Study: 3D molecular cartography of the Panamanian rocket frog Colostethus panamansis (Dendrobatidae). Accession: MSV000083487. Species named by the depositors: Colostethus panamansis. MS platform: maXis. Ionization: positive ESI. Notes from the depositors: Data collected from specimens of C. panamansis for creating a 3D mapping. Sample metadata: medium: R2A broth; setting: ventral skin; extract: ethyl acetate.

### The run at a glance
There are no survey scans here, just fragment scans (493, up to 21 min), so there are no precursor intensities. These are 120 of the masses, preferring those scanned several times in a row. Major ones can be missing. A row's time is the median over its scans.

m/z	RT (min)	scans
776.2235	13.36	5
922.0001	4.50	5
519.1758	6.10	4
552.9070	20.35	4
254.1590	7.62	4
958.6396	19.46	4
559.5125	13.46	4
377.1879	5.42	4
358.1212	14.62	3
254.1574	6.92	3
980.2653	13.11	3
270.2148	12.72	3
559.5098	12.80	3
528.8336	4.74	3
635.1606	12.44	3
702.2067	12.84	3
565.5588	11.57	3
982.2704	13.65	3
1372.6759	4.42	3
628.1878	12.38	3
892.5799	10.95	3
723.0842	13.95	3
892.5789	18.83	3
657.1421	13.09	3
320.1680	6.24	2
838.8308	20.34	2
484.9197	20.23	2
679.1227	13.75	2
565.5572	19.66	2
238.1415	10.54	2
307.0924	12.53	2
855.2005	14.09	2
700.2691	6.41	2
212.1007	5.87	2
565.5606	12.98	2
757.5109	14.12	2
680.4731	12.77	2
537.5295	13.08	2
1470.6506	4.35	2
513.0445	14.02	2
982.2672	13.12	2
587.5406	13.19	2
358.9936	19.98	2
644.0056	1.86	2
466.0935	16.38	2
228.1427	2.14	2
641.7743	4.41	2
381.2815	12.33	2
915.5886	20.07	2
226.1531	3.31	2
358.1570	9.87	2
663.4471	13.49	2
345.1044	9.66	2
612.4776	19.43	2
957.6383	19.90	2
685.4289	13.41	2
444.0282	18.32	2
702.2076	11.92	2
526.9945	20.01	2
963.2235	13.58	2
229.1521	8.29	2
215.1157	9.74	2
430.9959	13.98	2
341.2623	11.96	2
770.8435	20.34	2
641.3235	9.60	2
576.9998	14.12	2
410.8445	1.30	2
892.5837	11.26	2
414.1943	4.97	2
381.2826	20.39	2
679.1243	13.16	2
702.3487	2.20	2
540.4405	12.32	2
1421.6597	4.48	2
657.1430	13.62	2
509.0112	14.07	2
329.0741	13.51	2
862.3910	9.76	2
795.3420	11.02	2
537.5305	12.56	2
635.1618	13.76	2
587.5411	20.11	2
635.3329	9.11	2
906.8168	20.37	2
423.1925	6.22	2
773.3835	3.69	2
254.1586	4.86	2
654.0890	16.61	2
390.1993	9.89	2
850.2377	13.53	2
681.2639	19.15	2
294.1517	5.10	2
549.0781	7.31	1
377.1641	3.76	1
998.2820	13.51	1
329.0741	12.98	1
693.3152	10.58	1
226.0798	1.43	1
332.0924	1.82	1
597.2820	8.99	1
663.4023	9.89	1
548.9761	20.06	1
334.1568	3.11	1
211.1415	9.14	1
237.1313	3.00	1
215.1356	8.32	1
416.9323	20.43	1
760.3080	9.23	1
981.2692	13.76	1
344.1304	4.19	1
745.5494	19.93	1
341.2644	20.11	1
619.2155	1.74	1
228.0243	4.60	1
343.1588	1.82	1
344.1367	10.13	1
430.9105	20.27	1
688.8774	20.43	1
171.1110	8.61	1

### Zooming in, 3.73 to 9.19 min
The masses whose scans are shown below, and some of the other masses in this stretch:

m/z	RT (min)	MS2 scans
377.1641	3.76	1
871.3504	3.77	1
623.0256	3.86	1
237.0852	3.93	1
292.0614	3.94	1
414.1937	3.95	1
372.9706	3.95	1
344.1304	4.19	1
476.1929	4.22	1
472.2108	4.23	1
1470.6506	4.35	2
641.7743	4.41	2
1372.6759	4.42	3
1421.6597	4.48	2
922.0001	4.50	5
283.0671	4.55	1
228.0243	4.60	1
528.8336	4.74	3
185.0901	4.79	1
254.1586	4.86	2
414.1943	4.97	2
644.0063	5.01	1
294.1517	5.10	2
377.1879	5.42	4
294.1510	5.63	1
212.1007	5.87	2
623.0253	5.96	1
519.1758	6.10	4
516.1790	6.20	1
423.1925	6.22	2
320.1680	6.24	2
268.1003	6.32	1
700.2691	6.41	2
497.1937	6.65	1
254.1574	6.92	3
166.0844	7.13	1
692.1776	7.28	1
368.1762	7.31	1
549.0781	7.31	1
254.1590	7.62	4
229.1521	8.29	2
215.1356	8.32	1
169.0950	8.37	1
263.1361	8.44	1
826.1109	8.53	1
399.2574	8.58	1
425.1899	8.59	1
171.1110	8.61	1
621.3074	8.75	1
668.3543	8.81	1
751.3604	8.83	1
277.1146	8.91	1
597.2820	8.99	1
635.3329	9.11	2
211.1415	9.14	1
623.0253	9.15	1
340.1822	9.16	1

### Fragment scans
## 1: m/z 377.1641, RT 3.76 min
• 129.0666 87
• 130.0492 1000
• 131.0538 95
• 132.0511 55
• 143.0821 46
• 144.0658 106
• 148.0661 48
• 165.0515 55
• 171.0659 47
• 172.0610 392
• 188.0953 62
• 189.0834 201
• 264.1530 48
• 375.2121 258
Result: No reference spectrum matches. Candidate ion formulas, none certain: C18H25N4O3S+, score 0.11.

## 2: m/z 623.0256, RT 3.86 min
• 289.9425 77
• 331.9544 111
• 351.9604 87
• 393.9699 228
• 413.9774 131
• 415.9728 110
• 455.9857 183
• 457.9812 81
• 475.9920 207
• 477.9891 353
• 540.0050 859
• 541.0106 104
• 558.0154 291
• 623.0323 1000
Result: Likely inorganic or metal-containing ion. Estimated probability 0.80.

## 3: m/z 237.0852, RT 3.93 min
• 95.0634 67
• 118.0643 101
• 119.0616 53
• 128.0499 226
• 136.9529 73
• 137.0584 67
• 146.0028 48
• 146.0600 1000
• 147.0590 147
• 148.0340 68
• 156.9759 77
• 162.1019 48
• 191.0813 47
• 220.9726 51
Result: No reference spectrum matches. Candidate ion formulas, none certain: C11H13N2O4+, score 0.53; C9H12F3N2O2+, score 0.14. The first would be C11H12N2O4 as [M+H]+. Under C11H13N2O4+: peaks explained: 191.0813 C10H11N2O2+, 146.0600 C9H8NO+, 137.0584 C8H9O2+, 128.0499 C9H6N+, 119.0616 C7H7N2+, 118.0643 C8H8N+.

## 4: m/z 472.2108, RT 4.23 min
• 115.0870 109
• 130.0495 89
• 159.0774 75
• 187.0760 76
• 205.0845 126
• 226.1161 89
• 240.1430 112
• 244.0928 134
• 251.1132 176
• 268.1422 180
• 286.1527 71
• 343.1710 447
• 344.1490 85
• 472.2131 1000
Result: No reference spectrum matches. No confident formula. Precursor loses C5H7NO3 to 343.1710. Fragments with one fitting formula: 115.0870 C5H11N2O+.

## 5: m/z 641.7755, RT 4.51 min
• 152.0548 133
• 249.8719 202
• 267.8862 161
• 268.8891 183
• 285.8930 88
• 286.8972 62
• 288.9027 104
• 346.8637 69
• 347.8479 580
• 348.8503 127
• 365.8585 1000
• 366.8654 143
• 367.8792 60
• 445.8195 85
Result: Likely inorganic or metal-containing ion. Estimated probability 0.80.

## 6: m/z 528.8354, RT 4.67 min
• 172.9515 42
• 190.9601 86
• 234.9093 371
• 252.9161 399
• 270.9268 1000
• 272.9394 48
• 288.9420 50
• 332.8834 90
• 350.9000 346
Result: Likely inorganic or metal-containing ion. Estimated probability 0.80.

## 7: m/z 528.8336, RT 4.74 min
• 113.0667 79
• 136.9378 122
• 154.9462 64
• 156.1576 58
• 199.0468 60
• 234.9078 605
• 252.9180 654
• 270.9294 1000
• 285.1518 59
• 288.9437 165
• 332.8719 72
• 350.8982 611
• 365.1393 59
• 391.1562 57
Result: Likely inorganic or metal-containing ion. Estimated probability 0.80.

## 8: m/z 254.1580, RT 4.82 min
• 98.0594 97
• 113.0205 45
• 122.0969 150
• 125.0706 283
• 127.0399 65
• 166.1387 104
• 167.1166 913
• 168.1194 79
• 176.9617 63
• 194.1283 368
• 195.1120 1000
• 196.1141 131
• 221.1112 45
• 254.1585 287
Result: C11H20N5O2+; most likely C11H19N5O2 as [M+H]+. No structure assigned. A better scan would help confirm this. Estimated probability 0.78.
Peaks:
- 254.1585 = C11H20N5O2+ (precursor)
- 195.1120 = C10H15N2O2+ (CH5N3 lost)
- 194.1283 = C10H16N3O+ (CH4N2O lost)
- 125.0706 = C6H9N2O+
- 122.0969 = C8H12N+
- 98.0594 = C5H8NO+
Ranked candidates for C11H19N5O2 [M+H]+:
- Verpacamide A, NC(N)=NCCCC1NC(=O)C2CCCN2C1=O 47%
- not listed 53%

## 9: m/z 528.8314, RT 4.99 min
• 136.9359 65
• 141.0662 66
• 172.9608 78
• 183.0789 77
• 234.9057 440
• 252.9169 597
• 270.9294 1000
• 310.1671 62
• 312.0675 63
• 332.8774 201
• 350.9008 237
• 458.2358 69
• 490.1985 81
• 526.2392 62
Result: Likely inorganic or metal-containing ion. Estimated probability 0.80.

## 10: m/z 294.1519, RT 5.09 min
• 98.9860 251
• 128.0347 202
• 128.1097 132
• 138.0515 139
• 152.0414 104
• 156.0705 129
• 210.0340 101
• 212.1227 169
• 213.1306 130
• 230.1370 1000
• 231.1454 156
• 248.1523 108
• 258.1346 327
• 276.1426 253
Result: Best ion formula, uncertain: C12H24NO7+. A better scan would help confirm this. Estimated probability 0.65.
Peaks:
- 276.1426 = C12H22NO6+ (H2O lost)
- 258.1346 = C12H20NO5+ (2 H2O lost)
- 230.1370 = C11H20NO4+ (CH2O2 + H2O lost)
- 128.0347 = C5H6NO3+

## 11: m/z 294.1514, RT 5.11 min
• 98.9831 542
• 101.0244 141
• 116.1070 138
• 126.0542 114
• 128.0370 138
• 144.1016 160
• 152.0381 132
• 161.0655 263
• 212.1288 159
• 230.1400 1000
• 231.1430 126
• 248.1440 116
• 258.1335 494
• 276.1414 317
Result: C12H24NO7+; most likely C12H23NO7 as [M+H]+. No structure assigned. A better scan would help confirm this. Estimated probability 0.82.
Peaks:
- 276.1414 = C12H22NO6+ (H2O lost)
- 258.1335 = C12H20NO5+ (2 H2O lost)
- 230.1400 = C11H20NO4+ (CH2O2 + H2O lost)
- 212.1288 = C11H18NO3+
- 144.1016 = C7H14NO2+
- 126.0542 = C6H8NO2+
- 116.1070 = C6H14NO+
- 101.0244 = C4H5O3+

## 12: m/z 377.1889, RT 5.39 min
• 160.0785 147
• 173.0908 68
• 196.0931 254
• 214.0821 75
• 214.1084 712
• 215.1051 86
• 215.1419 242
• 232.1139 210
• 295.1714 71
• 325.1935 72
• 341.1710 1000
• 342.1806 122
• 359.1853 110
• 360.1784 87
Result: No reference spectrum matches. Candidate ion formulas, none certain: C20H29N2O3S+, score 0.13.

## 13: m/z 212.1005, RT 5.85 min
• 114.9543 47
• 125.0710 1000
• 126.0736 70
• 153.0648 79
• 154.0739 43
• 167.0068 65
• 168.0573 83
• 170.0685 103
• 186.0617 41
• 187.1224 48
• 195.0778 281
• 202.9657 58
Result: C9H14N3O3+; most likely C9H13N3O3 as [M+H]+. No structure assigned. A better scan would help confirm this. Estimated probability 0.84.
Peaks:
- 195.0778 = C9H11N2O3+ (NH3 lost)
- 153.0648 = C7H9N2O2+ (C2H5NO lost)
- 125.0710 = C6H9N2O+ (C3H5NO2 lost)
Ranked candidates for C9H13N3O3 [M+H]+:
- NC(=O)CC1NC(=O)C2CCCN2C1=O (in silico) 6%
- 2-amino-3-(4,6-dimethyl-2-oxopyrimidin-1-yl)propanoic acid, Cc1cc(C)n(CC(N)C(=O)O)c(=O)n1 4%
- not listed 90%

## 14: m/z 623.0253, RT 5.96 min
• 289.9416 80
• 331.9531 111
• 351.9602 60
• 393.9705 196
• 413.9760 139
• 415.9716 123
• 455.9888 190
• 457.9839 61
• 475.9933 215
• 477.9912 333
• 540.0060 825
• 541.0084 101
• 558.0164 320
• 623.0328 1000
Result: Likely inorganic or metal-containing ion. Estimated probability 0.80.

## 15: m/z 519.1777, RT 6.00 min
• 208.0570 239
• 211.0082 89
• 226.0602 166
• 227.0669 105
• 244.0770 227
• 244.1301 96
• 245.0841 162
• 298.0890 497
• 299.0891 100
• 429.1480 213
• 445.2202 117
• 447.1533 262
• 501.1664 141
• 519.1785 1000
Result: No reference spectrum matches. Candidate ion formulas, none certain: C20H31N4O10S+, score 0.09. Precursor loses H2O to 501.1664.

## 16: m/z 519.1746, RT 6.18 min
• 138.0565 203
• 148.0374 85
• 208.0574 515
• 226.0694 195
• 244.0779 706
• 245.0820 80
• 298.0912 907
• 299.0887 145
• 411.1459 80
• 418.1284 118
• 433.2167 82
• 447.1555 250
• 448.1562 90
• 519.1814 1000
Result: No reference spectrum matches. Candidate ion formulas, none certain: C26H28N2NaO8+, score 0.15.

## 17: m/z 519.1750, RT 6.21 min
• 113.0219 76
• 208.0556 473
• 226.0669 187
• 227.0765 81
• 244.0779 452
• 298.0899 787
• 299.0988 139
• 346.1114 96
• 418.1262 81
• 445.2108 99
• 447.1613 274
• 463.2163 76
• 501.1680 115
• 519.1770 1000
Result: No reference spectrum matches. Candidate ion formulas, none certain: C26H28N2NaO8+, score 0.34. Precursor loses H2O to 501.1680.

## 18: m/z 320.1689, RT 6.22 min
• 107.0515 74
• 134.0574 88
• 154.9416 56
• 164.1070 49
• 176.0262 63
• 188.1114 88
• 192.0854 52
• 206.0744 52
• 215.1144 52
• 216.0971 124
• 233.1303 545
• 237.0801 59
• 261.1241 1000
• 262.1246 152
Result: Tentatively N=C(N)NCCCC1NC(=O)C(Cc2ccc(O)cc2)NC1=O or a related isomer (C15H21N5O3, [M+H]+). A better scan would help confirm this. Estimated probability 0.58.
Peaks:
- 261.1241 = C14H17N2O3+ (CH5N3 lost)
- 233.1303 = C13H17N2O2+ (C2H5N3O lost)
- 215.1144 = C8H15N4O3+
- 164.1070 = C10H14NO+
- 134.0574 = C3H8N3O3+

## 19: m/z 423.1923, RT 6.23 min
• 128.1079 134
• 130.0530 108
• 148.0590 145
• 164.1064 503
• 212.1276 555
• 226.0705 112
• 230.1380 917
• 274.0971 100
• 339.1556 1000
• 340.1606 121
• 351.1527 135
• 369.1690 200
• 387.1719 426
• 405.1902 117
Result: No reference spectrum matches. Candidate ion formulas, none certain: C24H27N2O5+, score 0.37. Precursor loses 2 H2O to 387.1719.

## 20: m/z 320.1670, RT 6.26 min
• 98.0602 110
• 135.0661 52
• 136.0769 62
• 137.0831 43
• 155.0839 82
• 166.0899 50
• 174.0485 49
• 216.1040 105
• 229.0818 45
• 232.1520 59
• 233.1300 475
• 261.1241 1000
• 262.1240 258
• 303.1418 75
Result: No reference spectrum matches. Candidate ion formulas, none certain: C13H26N3O4S+, score 0.13.

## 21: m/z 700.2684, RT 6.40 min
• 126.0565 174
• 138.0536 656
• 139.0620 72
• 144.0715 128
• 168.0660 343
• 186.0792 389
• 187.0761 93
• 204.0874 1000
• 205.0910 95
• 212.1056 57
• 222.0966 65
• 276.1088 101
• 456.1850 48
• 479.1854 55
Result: C27H46N3O18+; most likely C27H45N3O18 as [M+H]+. No structure assigned. Estimated probability 0.94. Class: Organooxygen compounds.
Peaks:
- 479.1854 = C19H31N2O12+
- 276.1088 = C11H18NO7+
- 222.0966 = C8H16NO6+
- 212.1056 = C14H14NO+
- 204.0874 = C8H14NO5+
- 187.0761 = C12H11O2+
- 168.0660 = C8H10NO3+
- 138.0536 = C7H8NO2+
- 126.0565 = C6H8NO2+
Ranked candidates for C27H45N3O18 [M+H]+:
- CC(=O)NC1C(O)OC(CO)C(OC2OC(CO)C(OC3OC(CO)C(O)C(O)C3NC(C)=O)C(OC(C)C(=O)O)C2NC(C)=O)C1O 47%
- not listed 53%

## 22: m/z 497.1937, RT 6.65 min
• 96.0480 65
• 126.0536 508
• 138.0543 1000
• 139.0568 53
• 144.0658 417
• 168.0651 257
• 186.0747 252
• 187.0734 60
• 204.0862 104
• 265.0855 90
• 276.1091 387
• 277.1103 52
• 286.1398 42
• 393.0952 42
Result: [M+H]+ of C19H32N2O13; probably (NAG)(NAM)-None, CC(=O)NC1C(OC2C(CO)OC(O)C(NC(C)=O)C2OC(C)C(=O)O)OC(CO)C(O)C1O or a near isomer. Estimated probability 0.73.
Peaks:
- 276.1091 = C11H18NO7+
- 265.0855 = C17H13O3+
- 204.0862 = C8H14NO5+
- 186.0747 = C8H12NO4+
- 168.0651 = C8H10NO3+
- 144.0658 = C6H10NO3+
- 138.0543 = C7H8NO2+
- 126.0536 = C6H8NO2+
Ranked candidates for C19H32N2O13 [M+H]+:
- (NAG)(NAM)-None, CC(=O)NC1C(OC2C(CO)OC(O)C(NC(C)=O)C2OC(C)C(=O)O)OC(CO)C(O)C1O 11%
- beta-MurNAc-(1->4)-GlcpNAc, CC(=O)NC1C(O)OC(CO)C(OC2OC(CO)C(O)C(OC(C)C(=O)O)C2NC(C)=O)C1O 11%
- not listed 78%

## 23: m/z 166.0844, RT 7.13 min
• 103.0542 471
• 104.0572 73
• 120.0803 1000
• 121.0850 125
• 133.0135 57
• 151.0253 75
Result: Best ion formula, uncertain: C9H12NO2+. A better scan would help confirm this. Estimated probability 0.51.
Peaks:
- 120.0803 = C8H10N+ (CH2O2 lost)
- 103.0542 = C8H7+ (CH5NO2 lost)
Ranked candidates for C9H11NO2 [M+H]+:
- Phenylalanine, NC(Cc1ccccc1)C(=O)O 16%
- not listed 84%

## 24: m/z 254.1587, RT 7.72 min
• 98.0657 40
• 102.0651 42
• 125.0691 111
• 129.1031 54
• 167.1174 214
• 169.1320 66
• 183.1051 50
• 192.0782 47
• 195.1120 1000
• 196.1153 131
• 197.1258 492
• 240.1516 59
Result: Tentatively Verpacamide A, NC(N)=NCCCC1NC(=O)C2CCCN2C1=O or a related isomer (C11H19N5O2, [M+H]+). Estimated probability 0.60.
Peaks:
- 195.1120 = C10H15N2O2+ (CH5N3 lost)
- 167.1174 = C9H15N2O+ (C2H5N3O lost)
- 129.1031 = C6H13N2O+
- 102.0651 = C3H8N3O+

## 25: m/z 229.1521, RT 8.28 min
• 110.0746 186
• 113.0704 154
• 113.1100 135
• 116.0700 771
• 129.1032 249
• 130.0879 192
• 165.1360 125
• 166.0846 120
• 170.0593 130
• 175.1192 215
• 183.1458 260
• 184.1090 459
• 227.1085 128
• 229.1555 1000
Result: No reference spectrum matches. No confident formula. Precursor loses CH2O2 to 183.1458, 3 H2O to 175.1192, CH2O2 + H2O to 165.1360. Fragments with one fitting formula: 116.0700 C5H10NO2+.

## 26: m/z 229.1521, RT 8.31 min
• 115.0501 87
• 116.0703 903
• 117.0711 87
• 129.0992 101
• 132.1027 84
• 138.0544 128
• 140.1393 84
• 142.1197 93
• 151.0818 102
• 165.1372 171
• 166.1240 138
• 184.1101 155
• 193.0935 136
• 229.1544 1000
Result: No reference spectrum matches. Candidate ion formulas, none certain: C11H21N2O3+, score 0.08. Precursor loses CH2O2 + H2O to 165.1372. Fragments with one fitting formula: 116.0703 C5H10NO2+.

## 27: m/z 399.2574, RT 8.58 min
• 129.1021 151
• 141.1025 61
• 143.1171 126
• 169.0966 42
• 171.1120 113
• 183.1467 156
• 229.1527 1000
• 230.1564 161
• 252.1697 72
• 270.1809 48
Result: Best ion formula, uncertain: C19H35N4O5+. Estimated probability 0.57.
Peaks:
- 270.1809 = C13H24N3O3+
- 252.1697 = C13H22N3O2+
- 229.1527 = C11H21N2O3+
- 171.1120 = C8H15N2O2+
- 169.0966 = C8H13N2O2+
- 143.1171 = C7H15N2O+
- 141.1025 = C7H13N2O+
- 129.1021 = C6H13N2O+
Ranked candidates for C19H34N4O5 [M+H]+:
- CCC(C)C(NC(=O)C1CCCN1C(=O)C(NC(=O)C(C)N)C(C)C)C(=O)O 22%
- not listed 78%

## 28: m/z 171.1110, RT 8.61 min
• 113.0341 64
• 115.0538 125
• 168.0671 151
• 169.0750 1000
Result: Best ion formula, uncertain: C8H15N2O2+. Some main peaks are unassigned, so the spectrum may be mixed.

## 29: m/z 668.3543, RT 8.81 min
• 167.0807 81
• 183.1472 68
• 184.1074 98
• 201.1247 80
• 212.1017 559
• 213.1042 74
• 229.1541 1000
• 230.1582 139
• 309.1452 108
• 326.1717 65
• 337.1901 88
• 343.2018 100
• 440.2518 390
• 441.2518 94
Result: C30H50N7O10+; most likely C30H49N7O10 as [M+H]+. No structure assigned. Estimated probability 0.97.
Peaks:
- 229.1541 = C11H21N2O3+
- 201.1247 = C9H17N2O3+
- 184.1074 = C8H14N3O2+
- 167.0807 = C8H11N2O2+

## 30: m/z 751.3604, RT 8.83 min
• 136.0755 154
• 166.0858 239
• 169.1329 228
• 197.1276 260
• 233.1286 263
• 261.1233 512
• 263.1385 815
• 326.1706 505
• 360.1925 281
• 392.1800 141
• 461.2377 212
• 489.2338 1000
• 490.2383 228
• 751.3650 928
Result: [M+H]+ of C38H50N6O10; probably CC(C)C(NC(=O)C1CCCN1C(=O)C(N)Cc1ccc(O)cc1)C(=O)NC(CCC(=O)O)C(=O)N1CCCC1C(=O)NC(Cc1ccccc1)C(=O)O or a near isomer. Estimated probability 0.78. Class: Carboxylic acids and derivatives.
Peaks:
- 751.3650 = C38H51N6O10+ (precursor)
- 263.1385 = C14H19N2O3+
- 261.1233 = C14H17N2O3+
- 233.1286 = C13H17N2O2+
- 197.1276 = C10H17N2O2+
- 169.1329 = C9H17N2O+
- 166.0858 = C9H12NO2+
- 136.0755 = C8H10NO+

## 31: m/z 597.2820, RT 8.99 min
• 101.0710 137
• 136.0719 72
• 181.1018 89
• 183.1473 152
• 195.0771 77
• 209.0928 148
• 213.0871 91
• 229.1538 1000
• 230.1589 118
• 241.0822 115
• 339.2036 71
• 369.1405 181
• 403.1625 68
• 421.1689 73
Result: Best ion formula, uncertain: C26H41N6O10+. A better scan would help confirm this. Estimated probability 0.67.
Peaks:
- 229.1538 = C11H21N2O3+
- 209.0928 = C10H13N2O3+
- 195.0771 = C9H11N2O3+
- 181.1018 = C14H13+
- 136.0719 = C3H10N3O3+
- 101.0710 = C4H9N2O+

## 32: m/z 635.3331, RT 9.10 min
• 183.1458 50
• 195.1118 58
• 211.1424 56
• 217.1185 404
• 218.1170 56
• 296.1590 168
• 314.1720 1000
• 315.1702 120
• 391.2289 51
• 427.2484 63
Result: C30H47N6O9+; most likely C30H46N6O9 as [M+H]+. No structure assigned. Estimated probability 0.90.
Peaks:
- 315.1702 = C18H23N2O3+
- 218.1170 = C13H16NO2+
- 195.1118 = C10H15N2O2+
Ranked candidates for C30H46N6O9 [M+H]+:
- CC(C)CC(NC(=O)C1CCCN1C(=O)C1CCC(=O)N1)C(=O)N1CCCC1C(=O)N1CCCC1C(=O)NC(C(=O)O)C(C)O (in silico) 13%
- CCC(C)C(NC(=O)C1CCCN1C(=O)C1CCC(=O)N1)C(=O)N1CCCC1C(=O)N1CCCC1C(=O)NC(C(=O)O)C(C)O (in silico) 3%
- not listed 84%

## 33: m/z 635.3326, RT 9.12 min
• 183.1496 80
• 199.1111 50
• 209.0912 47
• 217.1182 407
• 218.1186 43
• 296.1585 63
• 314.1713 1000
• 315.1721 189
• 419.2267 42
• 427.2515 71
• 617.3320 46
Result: C30H47N6O9+; most likely C30H46N6O9 as [M+H]+. No structure assigned. A better scan would help confirm this. Estimated probability 0.88.
Peaks:
- 617.3320 = C30H45N6O8+ (H2O lost)
- 314.1713 = C14H24N3O5+
- 209.0912 = C10H13N2O3+
- 199.1111 = C14H15O+
- 183.1496 = C10H19N2O+
Ranked candidates for C30H46N6O9 [M+H]+:
- CC(C)CC(NC(=O)C1CCCN1C(=O)C1CCC(=O)N1)C(=O)N1CCCC1C(=O)N1CCCC1C(=O)NC(C(=O)O)C(C)O (in silico) 11%
- not listed 89%

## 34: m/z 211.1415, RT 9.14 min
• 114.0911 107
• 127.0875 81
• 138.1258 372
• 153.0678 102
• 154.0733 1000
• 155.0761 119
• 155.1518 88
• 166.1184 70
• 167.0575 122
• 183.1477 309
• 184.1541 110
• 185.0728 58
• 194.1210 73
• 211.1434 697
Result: Tentatively Cyclo(proline-leucine), CC(C)CC1NC(=O)C2CCCN2C1=O or a related isomer (C11H18N2O2, [M+H]+). Estimated probability 0.65.
Peaks:
- 211.1434 = C11H19N2O2+ (precursor)
- 183.1477 = C10H19N2O+ (CO lost)
- 153.0678 = C7H9N2O2+ (C4H10 lost)
- 138.1258 = C9H16N+ (C2H3NO2 lost)
- 127.0875 = C6H11N2O+ (C5H8O lost)
- 114.0911 = C6H12NO+ (C5H7NO lost)
Ranked candidates for C11H18N2O2 [M+H]+:
- Cyclo(proline-leucine), CC(C)CC1NC(=O)C2CCCN2C1=O 31%
- not listed 69%

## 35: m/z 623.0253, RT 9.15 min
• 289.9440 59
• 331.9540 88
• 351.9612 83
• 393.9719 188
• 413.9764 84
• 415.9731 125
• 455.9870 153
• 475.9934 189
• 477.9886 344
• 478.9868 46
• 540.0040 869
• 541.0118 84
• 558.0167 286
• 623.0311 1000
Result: Likely inorganic or metal-containing ion. Estimated probability 0.80.

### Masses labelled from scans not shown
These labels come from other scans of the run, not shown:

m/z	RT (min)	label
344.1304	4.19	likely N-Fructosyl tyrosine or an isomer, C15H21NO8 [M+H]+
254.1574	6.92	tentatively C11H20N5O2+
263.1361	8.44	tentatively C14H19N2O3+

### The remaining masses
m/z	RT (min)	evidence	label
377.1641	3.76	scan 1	no label
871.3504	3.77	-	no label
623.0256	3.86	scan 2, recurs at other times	probably an inorganic or metal-containing ion (perhaps background, or a peak's tail)
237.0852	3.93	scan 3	no label
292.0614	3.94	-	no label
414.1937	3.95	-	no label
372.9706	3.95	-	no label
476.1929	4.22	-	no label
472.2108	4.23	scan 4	no label
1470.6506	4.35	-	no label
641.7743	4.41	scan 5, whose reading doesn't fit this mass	no label
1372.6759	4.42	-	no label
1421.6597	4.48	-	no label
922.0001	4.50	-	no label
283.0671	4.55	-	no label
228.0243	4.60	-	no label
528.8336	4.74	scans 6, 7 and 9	probably an inorganic or metal-containing ion
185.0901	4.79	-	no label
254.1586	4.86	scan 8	probably C11H19N5O2 [M+H]+
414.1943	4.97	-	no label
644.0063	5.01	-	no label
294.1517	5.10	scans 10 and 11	probably C12H23NO7 [M+H]+
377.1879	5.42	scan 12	no label
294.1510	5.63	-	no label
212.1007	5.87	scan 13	probably C9H13N3O3 [M+H]+
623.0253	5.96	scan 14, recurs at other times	probably an inorganic or metal-containing ion (perhaps background, or a peak's tail)
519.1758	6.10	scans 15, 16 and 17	no label
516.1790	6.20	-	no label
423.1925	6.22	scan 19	no label
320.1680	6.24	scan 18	tentatively N=C(N)NCCCC1NC(=O)C(Cc2ccc(O)cc2)NC1=O or an isomer, C15H21N5O3 [M+H]+
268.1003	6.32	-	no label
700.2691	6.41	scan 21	probably C27H45N3O18 [M+H]+
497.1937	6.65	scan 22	likely (NAG)(NAM)-None or an isomer, C19H32N2O13 [M+H]+
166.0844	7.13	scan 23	tentatively C9H12NO2+
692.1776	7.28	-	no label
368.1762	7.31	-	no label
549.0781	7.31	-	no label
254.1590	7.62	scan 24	tentatively Verpacamide A or an isomer, C11H19N5O2 [M+H]+
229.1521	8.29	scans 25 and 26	no label
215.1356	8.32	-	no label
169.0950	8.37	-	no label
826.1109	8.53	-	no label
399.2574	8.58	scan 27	tentatively C19H35N4O5+
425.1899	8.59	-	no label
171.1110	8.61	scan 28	tentatively C8H15N2O2+ (the spectrum may be mixed)
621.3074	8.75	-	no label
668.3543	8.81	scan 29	probably C30H49N7O10 [M+H]+
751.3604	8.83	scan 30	likely CC(C)C(NC(=O)C1CCCN1C(=O)C(N)Cc1ccc(O)cc1)C(=O)NC(CCC(=O)O)C(=O)N1CCCC1C(=O)NC(Cc1ccccc1)C(=O)O or an isomer, C38H50N6O10 [M+H]+
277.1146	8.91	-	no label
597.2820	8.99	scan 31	tentatively C26H41N6O10+
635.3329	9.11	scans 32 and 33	probably C30H46N6O9 [M+H]+
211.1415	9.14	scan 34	tentatively Cyclo(proline-leucine) or an isomer, C11H18N2O2 [M+H]+
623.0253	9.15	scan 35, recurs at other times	probably an inorganic or metal-containing ion (perhaps background, or a peak's tail)
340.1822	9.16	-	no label